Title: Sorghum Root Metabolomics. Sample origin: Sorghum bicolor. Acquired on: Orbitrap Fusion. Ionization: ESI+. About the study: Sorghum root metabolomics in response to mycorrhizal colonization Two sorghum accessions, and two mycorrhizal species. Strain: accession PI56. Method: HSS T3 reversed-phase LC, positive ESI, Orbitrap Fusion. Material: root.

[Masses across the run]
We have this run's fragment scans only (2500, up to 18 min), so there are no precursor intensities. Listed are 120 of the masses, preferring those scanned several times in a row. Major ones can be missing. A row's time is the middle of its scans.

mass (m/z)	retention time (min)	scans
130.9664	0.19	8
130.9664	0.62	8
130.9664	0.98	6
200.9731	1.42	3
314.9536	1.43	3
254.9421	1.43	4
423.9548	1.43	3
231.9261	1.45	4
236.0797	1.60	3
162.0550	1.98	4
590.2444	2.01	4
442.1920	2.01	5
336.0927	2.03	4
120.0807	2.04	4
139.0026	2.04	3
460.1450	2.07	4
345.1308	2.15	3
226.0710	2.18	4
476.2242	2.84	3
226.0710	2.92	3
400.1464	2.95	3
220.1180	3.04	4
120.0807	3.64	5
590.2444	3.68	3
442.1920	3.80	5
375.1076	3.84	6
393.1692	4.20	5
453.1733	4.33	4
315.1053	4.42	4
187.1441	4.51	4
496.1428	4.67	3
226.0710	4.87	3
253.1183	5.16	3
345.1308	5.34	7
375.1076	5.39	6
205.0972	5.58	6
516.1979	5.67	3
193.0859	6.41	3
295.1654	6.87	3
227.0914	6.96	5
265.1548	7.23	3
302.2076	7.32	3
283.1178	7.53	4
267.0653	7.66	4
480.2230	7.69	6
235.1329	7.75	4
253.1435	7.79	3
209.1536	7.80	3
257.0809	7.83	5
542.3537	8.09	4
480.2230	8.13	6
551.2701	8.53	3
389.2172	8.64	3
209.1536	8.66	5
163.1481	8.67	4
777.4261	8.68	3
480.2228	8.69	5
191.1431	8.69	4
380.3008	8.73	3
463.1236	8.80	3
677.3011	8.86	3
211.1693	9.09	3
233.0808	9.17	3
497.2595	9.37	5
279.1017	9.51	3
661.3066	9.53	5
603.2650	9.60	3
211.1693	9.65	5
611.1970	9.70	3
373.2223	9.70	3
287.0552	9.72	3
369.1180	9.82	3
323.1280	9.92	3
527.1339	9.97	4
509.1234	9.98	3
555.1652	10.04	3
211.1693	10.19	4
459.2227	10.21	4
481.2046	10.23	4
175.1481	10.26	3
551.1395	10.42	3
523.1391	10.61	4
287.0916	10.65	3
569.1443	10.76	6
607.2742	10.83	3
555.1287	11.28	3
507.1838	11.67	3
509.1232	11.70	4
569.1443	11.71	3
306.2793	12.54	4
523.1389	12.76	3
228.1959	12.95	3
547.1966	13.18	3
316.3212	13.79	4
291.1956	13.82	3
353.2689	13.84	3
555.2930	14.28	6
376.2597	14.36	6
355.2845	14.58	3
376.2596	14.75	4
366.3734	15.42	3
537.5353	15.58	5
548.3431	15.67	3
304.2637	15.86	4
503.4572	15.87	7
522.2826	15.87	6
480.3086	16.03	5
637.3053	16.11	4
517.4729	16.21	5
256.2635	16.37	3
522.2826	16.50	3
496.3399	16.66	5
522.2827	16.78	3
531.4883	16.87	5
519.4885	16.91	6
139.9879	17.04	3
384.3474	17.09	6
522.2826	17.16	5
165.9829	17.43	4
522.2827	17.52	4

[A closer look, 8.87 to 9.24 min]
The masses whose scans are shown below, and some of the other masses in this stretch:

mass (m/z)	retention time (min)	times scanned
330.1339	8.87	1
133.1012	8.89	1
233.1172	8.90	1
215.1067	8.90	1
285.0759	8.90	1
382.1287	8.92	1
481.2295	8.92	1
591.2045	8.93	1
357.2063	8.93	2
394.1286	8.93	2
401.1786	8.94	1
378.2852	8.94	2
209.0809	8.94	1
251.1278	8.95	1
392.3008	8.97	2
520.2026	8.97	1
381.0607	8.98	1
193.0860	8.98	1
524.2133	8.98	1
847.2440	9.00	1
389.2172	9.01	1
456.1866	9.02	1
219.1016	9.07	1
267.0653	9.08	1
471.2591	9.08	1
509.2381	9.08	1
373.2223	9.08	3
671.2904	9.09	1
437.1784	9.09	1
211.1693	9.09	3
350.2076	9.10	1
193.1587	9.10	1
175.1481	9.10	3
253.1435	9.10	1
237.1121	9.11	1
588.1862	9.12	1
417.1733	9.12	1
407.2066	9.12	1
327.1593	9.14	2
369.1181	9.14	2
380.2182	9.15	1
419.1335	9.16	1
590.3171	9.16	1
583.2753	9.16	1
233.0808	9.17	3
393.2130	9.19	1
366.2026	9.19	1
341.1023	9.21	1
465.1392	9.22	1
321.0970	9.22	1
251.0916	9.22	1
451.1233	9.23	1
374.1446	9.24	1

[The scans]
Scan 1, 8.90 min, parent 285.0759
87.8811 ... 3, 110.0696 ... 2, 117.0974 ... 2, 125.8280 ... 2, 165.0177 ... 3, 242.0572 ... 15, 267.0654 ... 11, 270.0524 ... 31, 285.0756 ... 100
[M+H]+ of C16H12O5; a weak lead is Acacetin, COc1ccc(-c2cc(=O)c3c(O)cc(O)cc3o2)cc1 or something close to it. Estimated probability 0.52.
Chance of each structure for C16H12O5 [M+H]+:
  Acacetin, COc1ccc(-c2cc(=O)c3c(O)cc(O)cc3o2)cc1: 0.21
  Genkwanin, COc1cc(O)c2c(=O)cc(-c3ccc(O)cc3)oc2c1: 0.08
  other: 0.71
Peaks:
  285.0756: C16H13O5+ precursor
  270.0524: C15H10O5+•
  242.0572: C14H10O4+•
  165.0177: C8H5O4+

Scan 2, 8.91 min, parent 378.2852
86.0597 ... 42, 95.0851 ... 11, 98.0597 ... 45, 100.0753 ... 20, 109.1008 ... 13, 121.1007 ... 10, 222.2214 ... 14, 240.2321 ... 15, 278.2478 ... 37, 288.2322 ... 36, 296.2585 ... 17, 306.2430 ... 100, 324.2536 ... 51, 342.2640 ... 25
Ion C19H40NO6+, likely [M+H]+ of C19H39NO6; structure open. Estimated probability 0.97.
Chance of each structure for C19H39NO6 [M+H]+:
  OCCCCC(O)CCCCCCCCC(O)C1NC(CO)C(O)C1O (in silico): 0.06
  OCCCC(O)CCCCCCCCCC(O)C1NC(CO)C(O)C1O (in silico): 0.04
  other: 0.90
Peaks:
  296.2585: C18H34NO2+
  288.2322: C19H30NO+
  278.2478: C18H32NO+
  240.2321: C15H30NO+
  121.1007: C9H13+
  109.1008: C8H13+
  100.0753: C5H10NO+
  98.0597: C5H8NO+
  95.0851: C7H11+
  86.0597: C4H8NO+

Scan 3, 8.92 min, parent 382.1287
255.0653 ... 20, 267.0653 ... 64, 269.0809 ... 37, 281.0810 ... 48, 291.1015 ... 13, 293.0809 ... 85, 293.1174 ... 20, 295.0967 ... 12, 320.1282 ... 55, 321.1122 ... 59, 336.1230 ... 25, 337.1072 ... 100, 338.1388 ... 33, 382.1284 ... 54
Ion formula C21H20NO6+; adduct and structure open. Estimated probability 0.99.
Peaks:
  382.1284: C21H20NO6+ precursor
  336.1230: C20H18NO4+ (loss of CH2O2)
  293.1174: C19H17O3+ (loss of C2H3NO3)
  293.0809: C18H13O4+ (loss of C3H7NO2)
  291.1015: C19H15O3+ (loss of C2H5NO3)
  281.0810: C17H13O4+
  269.0809: C16H13O4+
  267.0653: C16H11O4+
  255.0653: C15H11O4+

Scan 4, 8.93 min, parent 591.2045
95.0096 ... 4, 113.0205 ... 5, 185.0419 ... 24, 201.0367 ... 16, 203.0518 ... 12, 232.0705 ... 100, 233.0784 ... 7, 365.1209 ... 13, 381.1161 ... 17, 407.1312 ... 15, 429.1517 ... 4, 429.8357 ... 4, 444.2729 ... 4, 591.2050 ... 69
Ion C27H36NaO13+, likely [M+Na]+ of C27H36O13; structure open. Estimated probability 0.96.
Chance of each structure for C27H36O13 [M+Na]+:
  Guaiacylglycerol beta-sinapyl ether 7-O-glucoside, COc1cc(C(OC2OC(CO)C(O)C(O)C2O)C(CO)Oc2c(OC)cc(C=CCO)cc2OC)ccc1O: 0.11
  COc1cc(C(O)C(COC2OC(CO)C(O)C(O)C2O)Oc2c(OC)cc(C=CCO)cc2OC)ccc1O: 0.07
  Citrusin B, COc1cc(C(O)C(CO)Oc2c(OC)cc(C=CCO)cc2OC)ccc1OC1OC(CO)C(O)C(O)C1O: 0.06
  other: 0.76
Peaks:
  591.2050: C27H36NaO13+ precursor
  429.1517: C21H26NaO8+
  407.1312: C18H24NaO9+
  381.1161: C18H21O9+
  233.0784: C11H14NaO4+
  232.0705: C11H13NaO4+•
  203.0518: C6H12NaO6+
  201.0367: C6H10NaO6+
  185.0419: C6H10NaO5+
  113.0205: C3H6NaO3+

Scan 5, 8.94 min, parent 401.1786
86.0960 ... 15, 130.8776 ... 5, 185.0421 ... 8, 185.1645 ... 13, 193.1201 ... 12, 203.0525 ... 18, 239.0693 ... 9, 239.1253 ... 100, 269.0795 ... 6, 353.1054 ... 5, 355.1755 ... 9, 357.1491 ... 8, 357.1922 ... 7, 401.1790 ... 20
Precursor loses C6H10O5 to 239.1253. Fragments with one fitting formula: 86.0960 C5H12N+.

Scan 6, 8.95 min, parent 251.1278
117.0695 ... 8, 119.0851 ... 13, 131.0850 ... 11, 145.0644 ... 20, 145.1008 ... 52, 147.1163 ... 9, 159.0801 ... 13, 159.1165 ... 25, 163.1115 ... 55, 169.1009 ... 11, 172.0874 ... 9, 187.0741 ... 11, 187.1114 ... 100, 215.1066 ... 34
Ion C14H19O4+, likely [M+H]+ of C14H18O4; structure open. Estimated probability 0.93.
Peaks:
  215.1066: C14H15O2+ (loss of 2 H2O)
  187.1114: C13H15O+ (loss of CH2O2 + H2O)
  187.0741: C12H11O2+
  169.1009: C13H13+
  163.1115: C11H15O+ (loss of C3H4O3)
  159.1165: C12H15+ (loss of C2H4O4)
  159.0801: C11H11O+ (loss of C3H8O3)
  147.1163: C11H15+
  145.1008: C11H13+
  145.0644: C10H9O+
  131.0850: C10H11+
  119.0851: C9H11+
  117.0695: C9H9+

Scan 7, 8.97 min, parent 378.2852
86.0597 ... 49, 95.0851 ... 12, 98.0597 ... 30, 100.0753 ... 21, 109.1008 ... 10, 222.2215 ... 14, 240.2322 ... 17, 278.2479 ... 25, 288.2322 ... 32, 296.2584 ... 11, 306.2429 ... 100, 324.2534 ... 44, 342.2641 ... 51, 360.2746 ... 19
Ion C19H40NO6+, likely [M+H]+ of C19H39NO6; structure open.

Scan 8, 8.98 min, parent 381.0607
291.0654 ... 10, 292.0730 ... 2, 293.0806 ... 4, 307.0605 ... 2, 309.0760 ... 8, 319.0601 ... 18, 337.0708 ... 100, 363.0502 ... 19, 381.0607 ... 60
Best ion formula, uncertain: C20H13O8+.

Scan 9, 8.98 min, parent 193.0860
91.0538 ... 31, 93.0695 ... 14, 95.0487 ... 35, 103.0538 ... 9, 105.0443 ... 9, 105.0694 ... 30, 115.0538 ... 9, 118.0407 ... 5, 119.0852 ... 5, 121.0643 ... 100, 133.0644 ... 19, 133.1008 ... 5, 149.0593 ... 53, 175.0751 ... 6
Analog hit: Genipin | COC(=O)C1=COC(O)C2C(CO)=CCC12 | [M+H-H2O]+ | delta -15.9949 | -O. That gives C11H13O3+. The link is tentative.
Peaks:
  175.0751: C11H11O2+ (loss of H2O)
  149.0593: C9H9O2+ (loss of C2H4O)
  133.0644: C9H9O+ (loss of C2H4O2)
  121.0643: C8H9O+ (loss of C3H4O2)
  119.0852: C9H11+ (loss of C2H2O3)
  115.0538: C9H7+ (loss of C2H6O3)
  105.0694: C8H9+ (loss of C3H4O3)
  103.0538: C8H7+ (loss of C3H6O3)
  95.0487: C6H7O+ (loss of C5H6O2)
  93.0695: C7H9+
  91.0538: C7H7+

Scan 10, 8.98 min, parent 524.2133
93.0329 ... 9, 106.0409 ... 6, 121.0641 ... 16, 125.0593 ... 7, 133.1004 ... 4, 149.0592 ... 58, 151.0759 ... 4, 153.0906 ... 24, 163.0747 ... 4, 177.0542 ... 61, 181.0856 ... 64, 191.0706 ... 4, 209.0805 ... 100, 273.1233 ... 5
Ion C25H34NO11+, likely [M+NH4]+ of C25H30O11; structure open. Estimated probability 0.91.
Peaks:
  209.0805: C11H13O4+
  181.0856: C10H13O3+
  177.0542: C10H9O3+
  153.0906: C9H13O2+
  149.0592: C9H9O2+
  133.1004: C10H13+
  125.0593: C7H9O2+
  121.0641: C8H9O+
  93.0329: C6H5O+

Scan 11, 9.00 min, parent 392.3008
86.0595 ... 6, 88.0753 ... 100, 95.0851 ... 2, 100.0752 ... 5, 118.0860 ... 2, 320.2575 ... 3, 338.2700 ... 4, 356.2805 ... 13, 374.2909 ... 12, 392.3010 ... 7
Ion C20H42NO6+, likely [M+H]+ of C20H41NO6; structure open. Estimated probability 0.90.
Peaks:
  392.3010: C20H42NO6+ precursor
  100.0752: C5H10NO+
  88.0753: C4H10NO+
  86.0595: C4H8NO+

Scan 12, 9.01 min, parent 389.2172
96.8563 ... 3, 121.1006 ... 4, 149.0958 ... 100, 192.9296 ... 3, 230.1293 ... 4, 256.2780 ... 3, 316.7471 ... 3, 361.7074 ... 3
Best ion formula, uncertain: C19H33O8+. Estimated probability 0.71.
Chance of each structure for C19H32O8 [M+H]+:
  9,13-Dihydroxy-4-megastigmen-3-one 9-glucoside, CC(CCC1C(CO)=CC(=O)CC1(C)C)OC1OC(CO)C(O)C(O)C1O: 0.22
  CC1=C(CCC(C)O)C(C)(C)C(OC2OC(CO)C(O)C(O)C2O)CC1=O: 0.10
  icariside B5, CC1=CC(=O)CC(C)(C)C1(O)CCC(C)OC1OC(CO)C(O)C(O)C1O: 0.09
  CC1=C(CCC(C)OC2OC(CO)C(O)C(O)C2O)C(C)(C)C(O)CC1=O: 0.03
  other: 0.56
Peaks:
  149.0958: C10H13O+

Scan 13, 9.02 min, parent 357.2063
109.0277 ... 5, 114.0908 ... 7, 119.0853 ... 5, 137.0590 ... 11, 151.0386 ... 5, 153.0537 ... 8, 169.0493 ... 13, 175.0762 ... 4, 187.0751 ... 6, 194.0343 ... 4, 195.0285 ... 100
Ion formula C22H29O4+; adduct and structure open. This scan alone may not settle the call. Much of the strong signal is not assigned to this ion.

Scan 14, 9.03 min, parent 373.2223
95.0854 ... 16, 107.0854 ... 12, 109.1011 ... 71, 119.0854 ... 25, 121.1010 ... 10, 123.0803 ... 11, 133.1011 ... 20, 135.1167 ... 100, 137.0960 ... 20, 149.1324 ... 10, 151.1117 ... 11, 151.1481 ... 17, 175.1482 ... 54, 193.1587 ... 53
Ion C19H33O7+, likely [M+H]+ of C19H32O7; structure open. Estimated probability 0.97. Likely class: Fatty Acyls.
Chance of each structure for C19H32O7 [M+H]+:
  CC1=CC(=O)CC(C)(C)C1CCC(C)OC1OC(CO)C(O)C(O)C1O: 0.12
  other: 0.88
Peaks:
  193.1587: C13H21O+
  175.1482: C13H19+
  151.1481: C11H19+
  151.1117: C10H15O+
  149.1324: C11H17+
  137.0960: C9H13O+
  135.1167: C10H15+
  133.1011: C10H13+
  123.0803: C8H11O+
  121.1010: C9H13+
  119.0854: C9H11+
  109.1011: C8H13+
  107.0854: C8H11+
  95.0854: C7H11+

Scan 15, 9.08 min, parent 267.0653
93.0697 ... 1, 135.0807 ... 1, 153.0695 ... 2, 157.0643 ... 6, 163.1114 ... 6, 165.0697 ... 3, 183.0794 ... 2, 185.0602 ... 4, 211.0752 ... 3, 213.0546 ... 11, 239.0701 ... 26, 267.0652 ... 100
Ion formula C16H11O4+; adduct and structure open. Estimated probability 1.00.
Peaks:
  267.0652: C16H11O4+ precursor
  239.0701: C15H11O3+ (loss of CO)
  213.0546: C13H9O3+ (loss of C3H2O)
  211.0752: C14H11O2+ (loss of C2O2)
  185.0602: C12H9O2+ (loss of C4H2O2)
  183.0794: C13H11O+ (loss of C3O3)
  165.0697: C13H9+
  153.0695: C12H9+

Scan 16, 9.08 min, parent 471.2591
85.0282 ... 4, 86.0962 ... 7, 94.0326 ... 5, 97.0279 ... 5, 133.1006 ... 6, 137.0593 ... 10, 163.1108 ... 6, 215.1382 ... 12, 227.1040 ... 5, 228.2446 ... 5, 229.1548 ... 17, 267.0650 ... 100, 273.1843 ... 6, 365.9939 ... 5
Ion formula C24H39O9+; adduct and structure open. This scan alone may not settle the call. Much of the strong signal is not assigned to this ion.

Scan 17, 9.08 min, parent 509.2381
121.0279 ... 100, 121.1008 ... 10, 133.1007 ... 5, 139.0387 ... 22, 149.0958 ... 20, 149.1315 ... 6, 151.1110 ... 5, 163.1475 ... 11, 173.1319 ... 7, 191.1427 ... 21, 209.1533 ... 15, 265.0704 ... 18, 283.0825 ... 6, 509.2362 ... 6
Ion formula C26H37O10+; adduct and structure open. Estimated probability 0.94.
Peaks:
  509.2362: C26H37O10+ precursor
  265.0704: C13H13O6+
  209.1533: C13H21O2+
  191.1427: C13H19O+
  173.1319: C13H17+
  163.1475: C12H19+
  151.1110: C10H15O+
  149.1315: C11H17+
  149.0958: C10H13O+
  139.0387: C7H7O3+
  133.1007: C10H13+
  121.1008: C9H13+
  121.0279: C7H5O2+

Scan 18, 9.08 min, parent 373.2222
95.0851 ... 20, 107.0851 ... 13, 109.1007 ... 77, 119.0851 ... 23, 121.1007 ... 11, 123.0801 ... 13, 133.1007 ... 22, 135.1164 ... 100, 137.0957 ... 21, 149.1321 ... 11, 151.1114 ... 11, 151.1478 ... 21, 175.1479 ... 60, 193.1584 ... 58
Ion C19H33O7+, likely [M+H]+ of C19H32O7; structure open. Estimated probability 0.97.
Chance of each structure for C19H32O7 [M+H]+:
  CC1=CC(=O)CC(C)(C)C1CCC(C)OC1OC(CO)C(O)C(O)C1O: 0.12
  other: 0.88
Peaks:
  193.1584: C13H21O+
  175.1479: C13H19+
  151.1478: C11H19+
  151.1114: C10H15O+
  149.1321: C11H17+
  137.0957: C9H13O+
  135.1164: C10H15+
  133.1007: C10H13+
  123.0801: C8H11O+
  121.1007: C9H13+
  119.0851: C9H11+
  109.1007: C8H13+
  107.0851: C8H11+
  95.0851: C7H11+

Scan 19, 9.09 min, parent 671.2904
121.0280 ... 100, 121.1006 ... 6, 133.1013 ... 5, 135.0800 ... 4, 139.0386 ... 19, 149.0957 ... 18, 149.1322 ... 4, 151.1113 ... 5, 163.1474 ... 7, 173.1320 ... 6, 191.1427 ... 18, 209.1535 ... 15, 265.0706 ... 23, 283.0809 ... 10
Formula candidates: C32H47O15+ 0.74. Top candidate: [M+H]+ of C32H46O15. Under C32H47O15+: peaks explained: 283.0809 C13H15O7+, 265.0706 C13H13O6+, 209.1535 C13H21O2+, 191.1427 C13H19O+, 173.1320 C13H17+, 163.1474 C12H19+, 151.1113 C10H15O+, 149.1322 C11H17+, 149.0957 C10H13O+, 139.0386 C7H7O3+, 135.0800 C9H11O+, 133.1013 C10H13+, 121.1006 C9H13+, 121.0280 C7H5O2+.

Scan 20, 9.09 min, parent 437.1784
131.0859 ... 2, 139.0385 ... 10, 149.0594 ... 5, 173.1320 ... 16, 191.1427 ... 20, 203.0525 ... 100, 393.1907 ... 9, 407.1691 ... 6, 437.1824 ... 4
Ion C20H30NaO9+, likely [M+Na]+ of C20H30O9; structure open. Estimated probability 0.84.
Peaks:
  203.0525: C6H12NaO6+
  191.1427: C13H19O+
  173.1320: C13H17+
  149.0594: C9H9O2+
  139.0385: C7H7O3+

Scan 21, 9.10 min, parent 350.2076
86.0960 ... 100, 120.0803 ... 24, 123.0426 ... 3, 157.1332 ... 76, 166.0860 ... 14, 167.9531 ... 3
Likely Ile-Ala-Phe, CCC(C)C(N)C(=O)NC(C)C(=O)NC(Cc1ccccc1)C(=O)O or a close isomer (C18H27N3O4, [M+H]+). Estimated probability 0.71.
Peaks:
  166.0860: C9H12NO2+
  157.1332: C8H17N2O+
  120.0803: C8H10N+
  86.0960: C5H12N+

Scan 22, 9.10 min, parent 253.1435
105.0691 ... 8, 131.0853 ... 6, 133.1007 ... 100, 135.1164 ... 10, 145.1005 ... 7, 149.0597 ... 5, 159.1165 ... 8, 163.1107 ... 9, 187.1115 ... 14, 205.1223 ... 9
Ion C14H21O4+, likely [M+H]+ of C14H20O4; structure open. Estimated probability 0.75.
Peaks:
  205.1223: C13H17O2+ (loss of CH4O2)
  187.1115: C13H15O+
  163.1107: C11H15O+ (loss of C3H6O3)
  159.1165: C12H15+ (loss of C2H6O4)
  149.0597: C9H9O2+
  145.1005: C11H13+
  135.1164: C10H15+
  133.1007: C10H13+
  131.0853: C10H11+
  105.0691: C8H9+

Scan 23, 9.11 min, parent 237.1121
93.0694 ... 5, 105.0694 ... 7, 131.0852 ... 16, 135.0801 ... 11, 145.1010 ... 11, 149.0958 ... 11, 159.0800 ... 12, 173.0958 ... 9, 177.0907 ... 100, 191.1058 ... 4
Ion formula C13H17O4+; adduct and structure open. Estimated probability 1.00.
Peaks:
  191.1058: C12H15O2+ (loss of CH2O2)
  177.0907: C11H13O2+ (loss of C2H4O2)
  173.0958: C12H13O+ (loss of CH2O2 + H2O)
  159.0800: C11H11O+ (loss of C2H6O3)
  149.0958: C10H13O+ (loss of C3H4O3)
  145.1010: C11H13+ (loss of C2H4O4)
  135.0801: C9H11O+
  131.0852: C10H11+
  105.0694: C8H9+
  93.0694: C7H9+

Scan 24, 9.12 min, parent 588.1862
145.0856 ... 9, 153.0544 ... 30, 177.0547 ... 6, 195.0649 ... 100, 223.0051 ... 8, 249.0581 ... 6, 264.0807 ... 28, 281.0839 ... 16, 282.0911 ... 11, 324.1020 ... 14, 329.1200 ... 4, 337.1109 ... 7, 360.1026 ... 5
Precursor loses C12H20O10 to 264.0807. Fragments with one fitting formula: 153.0544 C8H9O3+, 145.0856 C7H13O3+.

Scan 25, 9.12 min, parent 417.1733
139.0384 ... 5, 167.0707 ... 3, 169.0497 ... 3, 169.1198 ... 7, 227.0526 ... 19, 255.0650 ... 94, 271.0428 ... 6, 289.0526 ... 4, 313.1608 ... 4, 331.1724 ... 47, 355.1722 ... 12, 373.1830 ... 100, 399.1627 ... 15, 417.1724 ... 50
Ion C17H30NaO10+, likely [M+Na]+ of C17H30O10; structure open. Estimated probability 0.96.
Peaks:
  417.1724: C17H30NaO10+ precursor
  373.1830: C16H30NaO8+ (loss of CO2)
  355.1722: C16H28NaO7+ (loss of CH2O3)
  331.1724: C14H28NaO7+ (loss of C3H2O3)
  227.0526: C8H12NaO6+
  169.1198: C8H18NaO2+
  139.0384: C7H7O3+

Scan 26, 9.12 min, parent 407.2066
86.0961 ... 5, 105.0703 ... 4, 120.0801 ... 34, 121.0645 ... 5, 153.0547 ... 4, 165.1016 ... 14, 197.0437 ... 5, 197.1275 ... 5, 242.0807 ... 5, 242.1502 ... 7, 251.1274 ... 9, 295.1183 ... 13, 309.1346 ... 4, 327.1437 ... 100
Fragments with one fitting formula: 165.1016 C9H13N2O+, 120.0801 C8H10N+, 86.0961 C5H12N+. Often a marker: 120.0801 (phenylalanine immonium); isomers are possible.

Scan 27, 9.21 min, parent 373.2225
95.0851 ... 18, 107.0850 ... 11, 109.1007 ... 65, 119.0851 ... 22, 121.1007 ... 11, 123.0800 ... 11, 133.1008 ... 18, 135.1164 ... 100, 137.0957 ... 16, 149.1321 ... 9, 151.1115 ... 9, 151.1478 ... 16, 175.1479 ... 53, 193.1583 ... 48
Ion C19H33O7+, likely [M+H]+ of C19H32O7; structure open. Estimated probability 0.96. Likely class: Fatty Acyls.
Chance of each structure for C19H32O7 [M+H]+:
  CC1=CC(=O)CC(C)(C)C1CCC(C)OC1OC(CO)C(O)C(O)C1O: 0.12
  other: 0.88
Peaks:
  193.1583: C13H21O+
  175.1479: C13H19+
  151.1478: C11H19+
  151.1115: C10H15O+
  149.1321: C11H17+
  137.0957: C9H13O+
  135.1164: C10H15+
  133.1008: C10H13+
  123.0800: C8H11O+
  121.1007: C9H13+
  119.0851: C9H11+
  109.1007: C8H13+
  107.0850: C8H11+
  95.0851: C7H11+

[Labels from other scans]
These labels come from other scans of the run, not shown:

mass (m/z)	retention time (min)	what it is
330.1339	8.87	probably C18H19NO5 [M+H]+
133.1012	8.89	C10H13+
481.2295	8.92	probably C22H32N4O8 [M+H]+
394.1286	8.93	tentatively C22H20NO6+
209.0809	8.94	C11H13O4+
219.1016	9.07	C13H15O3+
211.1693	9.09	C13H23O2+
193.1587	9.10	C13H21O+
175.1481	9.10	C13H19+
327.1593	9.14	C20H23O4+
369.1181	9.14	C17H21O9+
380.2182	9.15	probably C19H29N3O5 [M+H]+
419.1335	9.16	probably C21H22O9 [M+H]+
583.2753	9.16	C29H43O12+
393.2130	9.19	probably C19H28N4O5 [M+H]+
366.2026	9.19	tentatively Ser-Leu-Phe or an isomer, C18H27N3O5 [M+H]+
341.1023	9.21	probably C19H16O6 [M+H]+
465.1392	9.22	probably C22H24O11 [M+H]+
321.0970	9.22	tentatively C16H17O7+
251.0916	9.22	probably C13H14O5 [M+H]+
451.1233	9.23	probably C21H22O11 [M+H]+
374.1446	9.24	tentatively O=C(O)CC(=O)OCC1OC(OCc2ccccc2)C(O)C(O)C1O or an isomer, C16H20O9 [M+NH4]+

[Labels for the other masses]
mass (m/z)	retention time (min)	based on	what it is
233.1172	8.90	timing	probably [M+H-H2O]+ of the molecule that gives 251.1278 (C14H18O4)
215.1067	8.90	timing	probably [M+H-2H2O]+ of the molecule that gives 251.1278 (C14H18O4)
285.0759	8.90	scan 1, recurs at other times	tentatively Acacetin or an isomer, C16H12O5 [M+H]+ (perhaps background, or a peak's tail)
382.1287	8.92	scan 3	C21H20NO6+
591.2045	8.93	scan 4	probably C27H36O13 [M+Na]+
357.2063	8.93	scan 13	probably C22H29O4+ (the spectrum may be mixed)
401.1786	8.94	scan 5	no label
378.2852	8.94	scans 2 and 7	probably C19H39NO6 [M+H]+
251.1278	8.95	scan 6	probably C14H18O4 [M+H]+
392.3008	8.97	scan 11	probably C20H41NO6 [M+H]+
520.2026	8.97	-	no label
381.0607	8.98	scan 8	tentatively C20H13O8+
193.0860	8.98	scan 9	C11H13O3+
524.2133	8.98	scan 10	probably C25H30O11 [M+NH4]+
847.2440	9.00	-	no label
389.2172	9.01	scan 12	tentatively C19H33O8+
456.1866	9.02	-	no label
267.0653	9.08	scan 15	C16H11O4+
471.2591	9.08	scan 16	probably C24H39O9+ (the spectrum may be mixed)
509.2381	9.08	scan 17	C26H37O10+
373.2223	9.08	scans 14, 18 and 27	probably C19H32O7 [M+H]+
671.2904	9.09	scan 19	no label
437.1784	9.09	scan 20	probably C20H30O9 [M+Na]+
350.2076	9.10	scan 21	likely Ile-Ala-Phe or an isomer, C18H27N3O4 [M+H]+
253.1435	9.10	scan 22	probably C14H20O4 [M+H]+
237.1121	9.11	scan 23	C13H17O4+
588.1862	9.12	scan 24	no label
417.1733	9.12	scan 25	probably C17H30O10 [M+Na]+
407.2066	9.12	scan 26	no label
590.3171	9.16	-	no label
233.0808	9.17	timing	probably [M+H-H2O]+ of the molecule that gives 251.0916 (C13H14O5)

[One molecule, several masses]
- At 8.95 min, 3 masses probably come from one molecule, C14H18O4: 251.1278 [M+H]+, 233.1172 [M+H-H2O]+ and 215.1067 [M+H-2H2O]+.
- At 9.22 min, 2 masses probably come from one molecule, C13H14O5: 251.0916 [M+H]+ and 233.0808 [M+H-H2O]+.